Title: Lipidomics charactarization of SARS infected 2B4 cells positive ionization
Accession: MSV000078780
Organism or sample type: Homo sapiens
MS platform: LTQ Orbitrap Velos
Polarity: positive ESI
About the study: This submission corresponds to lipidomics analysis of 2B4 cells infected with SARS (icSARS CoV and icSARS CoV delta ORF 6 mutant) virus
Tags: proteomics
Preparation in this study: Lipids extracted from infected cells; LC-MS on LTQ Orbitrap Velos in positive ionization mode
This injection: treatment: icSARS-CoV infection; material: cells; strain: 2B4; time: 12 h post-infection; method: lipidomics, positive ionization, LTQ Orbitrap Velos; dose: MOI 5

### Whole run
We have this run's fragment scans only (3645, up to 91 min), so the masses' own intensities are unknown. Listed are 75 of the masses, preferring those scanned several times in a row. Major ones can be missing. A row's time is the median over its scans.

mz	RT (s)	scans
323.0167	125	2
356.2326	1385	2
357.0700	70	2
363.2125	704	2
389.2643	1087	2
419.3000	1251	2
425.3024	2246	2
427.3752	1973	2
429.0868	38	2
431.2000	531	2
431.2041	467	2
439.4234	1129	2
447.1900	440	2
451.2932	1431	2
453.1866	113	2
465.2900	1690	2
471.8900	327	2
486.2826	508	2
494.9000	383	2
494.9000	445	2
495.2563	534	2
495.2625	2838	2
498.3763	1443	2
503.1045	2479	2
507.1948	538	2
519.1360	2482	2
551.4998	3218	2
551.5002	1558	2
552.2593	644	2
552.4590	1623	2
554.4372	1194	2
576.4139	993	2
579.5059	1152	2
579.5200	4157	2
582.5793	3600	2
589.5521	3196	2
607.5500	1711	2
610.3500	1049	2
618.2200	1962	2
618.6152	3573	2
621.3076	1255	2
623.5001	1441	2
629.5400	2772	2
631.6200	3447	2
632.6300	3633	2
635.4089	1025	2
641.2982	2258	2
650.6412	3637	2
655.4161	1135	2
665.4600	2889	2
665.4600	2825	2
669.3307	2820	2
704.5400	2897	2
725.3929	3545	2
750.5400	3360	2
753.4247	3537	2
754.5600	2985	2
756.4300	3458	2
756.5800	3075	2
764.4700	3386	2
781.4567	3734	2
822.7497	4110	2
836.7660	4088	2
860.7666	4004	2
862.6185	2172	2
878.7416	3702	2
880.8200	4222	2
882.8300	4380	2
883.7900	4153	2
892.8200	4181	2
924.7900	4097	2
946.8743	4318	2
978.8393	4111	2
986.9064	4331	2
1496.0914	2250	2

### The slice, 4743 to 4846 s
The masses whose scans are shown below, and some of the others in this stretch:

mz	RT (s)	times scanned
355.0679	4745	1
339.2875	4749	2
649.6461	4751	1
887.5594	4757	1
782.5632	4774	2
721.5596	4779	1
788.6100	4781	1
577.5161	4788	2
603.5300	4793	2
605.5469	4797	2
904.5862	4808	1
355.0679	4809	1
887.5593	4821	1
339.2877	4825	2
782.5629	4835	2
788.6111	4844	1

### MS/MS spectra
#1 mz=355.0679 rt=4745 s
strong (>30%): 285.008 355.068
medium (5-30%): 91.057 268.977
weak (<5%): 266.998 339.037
Likely siloxane background ion. Estimated probability 0.95.

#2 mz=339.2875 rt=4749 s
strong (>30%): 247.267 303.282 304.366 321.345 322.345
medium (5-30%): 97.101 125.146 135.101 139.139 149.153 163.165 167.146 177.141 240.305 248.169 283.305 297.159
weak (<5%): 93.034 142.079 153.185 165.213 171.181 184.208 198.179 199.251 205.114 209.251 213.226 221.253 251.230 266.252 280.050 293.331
Ion formula C21H39O3+; adduct and structure open. This scan alone may not settle the call. Some main peaks are unassigned, so the spectrum may be mixed.

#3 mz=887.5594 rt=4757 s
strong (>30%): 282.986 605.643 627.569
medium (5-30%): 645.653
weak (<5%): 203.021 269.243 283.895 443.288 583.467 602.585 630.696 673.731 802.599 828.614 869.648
Ion formula C45H85NaO13P+; adduct and structure open. This scan alone may not settle the call.

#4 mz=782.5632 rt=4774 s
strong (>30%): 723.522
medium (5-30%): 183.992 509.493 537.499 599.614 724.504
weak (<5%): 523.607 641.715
Best ion formula, uncertain: C44H81NO8P+. This scan alone may not settle the call.

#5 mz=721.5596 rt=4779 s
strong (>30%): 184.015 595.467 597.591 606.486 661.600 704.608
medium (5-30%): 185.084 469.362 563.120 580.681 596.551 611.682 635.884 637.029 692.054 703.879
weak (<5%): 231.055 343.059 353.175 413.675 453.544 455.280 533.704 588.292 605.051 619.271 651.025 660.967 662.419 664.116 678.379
Ranked ion formulas (unconfirmed): C42H78N2O5P+ 0.12.

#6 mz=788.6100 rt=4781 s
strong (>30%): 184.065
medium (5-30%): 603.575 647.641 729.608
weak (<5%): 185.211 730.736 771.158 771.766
Best ion formula, uncertain: C44H87NO8P+. This scan alone may not settle the call.

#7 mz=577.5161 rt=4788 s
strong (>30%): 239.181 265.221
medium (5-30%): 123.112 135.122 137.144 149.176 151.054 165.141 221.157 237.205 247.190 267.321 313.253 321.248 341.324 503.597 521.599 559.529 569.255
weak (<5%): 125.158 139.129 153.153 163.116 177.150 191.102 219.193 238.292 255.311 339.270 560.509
Ion formula C37H69O4+; adduct and structure open. This scan alone may not settle the call.

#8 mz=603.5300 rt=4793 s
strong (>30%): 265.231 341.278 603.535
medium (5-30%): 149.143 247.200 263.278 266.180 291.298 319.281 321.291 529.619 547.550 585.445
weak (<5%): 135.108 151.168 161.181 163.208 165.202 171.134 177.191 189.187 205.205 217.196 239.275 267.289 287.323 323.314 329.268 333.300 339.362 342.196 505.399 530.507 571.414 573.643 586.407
Ion formula C39H71O4+; adduct and structure open. This scan alone may not settle the call. Some main peaks are unassigned, so the spectrum may be mixed.

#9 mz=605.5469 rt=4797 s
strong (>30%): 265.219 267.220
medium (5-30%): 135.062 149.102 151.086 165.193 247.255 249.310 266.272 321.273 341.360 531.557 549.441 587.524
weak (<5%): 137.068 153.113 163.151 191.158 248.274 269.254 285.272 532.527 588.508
Ion formula C39H73O4+; adduct and structure open. This scan alone may not settle the call.

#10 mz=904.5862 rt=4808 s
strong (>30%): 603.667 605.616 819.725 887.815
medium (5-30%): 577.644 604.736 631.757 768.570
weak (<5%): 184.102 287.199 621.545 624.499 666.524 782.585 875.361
Best ion formula, uncertain: C47H87NO13P+.

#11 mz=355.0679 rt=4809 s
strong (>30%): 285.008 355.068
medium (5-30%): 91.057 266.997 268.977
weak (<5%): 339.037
Likely siloxane background ion. Estimated probability 0.95.

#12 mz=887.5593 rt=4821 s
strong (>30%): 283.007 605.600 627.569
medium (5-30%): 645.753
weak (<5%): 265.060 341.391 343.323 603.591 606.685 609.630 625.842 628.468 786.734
Tentatively the lipid PI 38:4 (C47H83O13P, [M+H]+). This scan alone may not settle the call. Estimated probability 0.68.
Fragment ions:
- 283.007 C11H7O9+
- 605.600 C44H77+
- 627.569 C42H75O3+

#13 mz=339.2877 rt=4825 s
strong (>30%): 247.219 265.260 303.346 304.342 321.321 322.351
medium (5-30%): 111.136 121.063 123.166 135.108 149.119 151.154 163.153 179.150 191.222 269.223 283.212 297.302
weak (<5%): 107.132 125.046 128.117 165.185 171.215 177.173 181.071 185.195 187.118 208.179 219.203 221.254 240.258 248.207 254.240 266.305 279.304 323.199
Best ion formula, uncertain: C21H39O3+. This scan alone may not settle the call. Some main peaks are unassigned, so the spectrum may be mixed.

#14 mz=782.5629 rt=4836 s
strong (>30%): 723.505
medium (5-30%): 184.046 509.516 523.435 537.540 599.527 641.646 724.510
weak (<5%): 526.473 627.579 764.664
Best ion formula, uncertain: C44H81NO8P+. This scan alone may not settle the call. Some main peaks are unassigned, so the spectrum may be mixed.

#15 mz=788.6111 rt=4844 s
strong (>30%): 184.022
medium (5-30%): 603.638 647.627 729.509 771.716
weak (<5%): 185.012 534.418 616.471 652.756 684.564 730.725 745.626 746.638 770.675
Tentatively the lipid PC 36:1 (C44H86NO8P, [M+H]+). Estimated probability 0.58.
Fragment ions:
- 184.022 C7H6NO5+

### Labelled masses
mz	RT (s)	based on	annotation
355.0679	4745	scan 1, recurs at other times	probably a siloxane background ion (perhaps background, or a peak's tail)
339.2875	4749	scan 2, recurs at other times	probably C21H39O3+ (the spectrum may be mixed) (perhaps background, or a peak's tail)
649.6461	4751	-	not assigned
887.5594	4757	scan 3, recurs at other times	probably C45H85NaO13P+ (perhaps background, or a peak's tail)
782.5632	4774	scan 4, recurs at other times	tentatively C44H81NO8P+ (perhaps background, or a peak's tail)
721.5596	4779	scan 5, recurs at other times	not assigned (perhaps background, or a peak's tail)
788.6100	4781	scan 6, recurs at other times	tentatively C44H87NO8P+ (perhaps background, or a peak's tail)
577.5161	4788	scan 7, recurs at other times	probably C37H69O4+ (perhaps background, or a peak's tail)
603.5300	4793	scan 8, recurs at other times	probably C39H71O4+ (the spectrum may be mixed) (perhaps background, or a peak's tail)
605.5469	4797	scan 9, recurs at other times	probably C39H73O4+ (perhaps background, or a peak's tail)
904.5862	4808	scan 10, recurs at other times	tentatively C47H87NO13P+ (perhaps background, or a peak's tail)
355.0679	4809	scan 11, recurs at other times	probably a siloxane background ion (perhaps background, or a peak's tail)
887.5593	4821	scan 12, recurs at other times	tentatively PI 38:4, C47H83O13P [M+H]+ (perhaps background, or a peak's tail)
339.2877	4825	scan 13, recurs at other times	tentatively C21H39O3+ (the spectrum may be mixed) (perhaps background, or a peak's tail)
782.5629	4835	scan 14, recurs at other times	tentatively C44H81NO8P+ (the spectrum may be mixed) (perhaps background, or a peak's tail)
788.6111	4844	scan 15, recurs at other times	tentatively PC 36:1, C44H86NO8P [M+H]+ (perhaps background, or a peak's tail)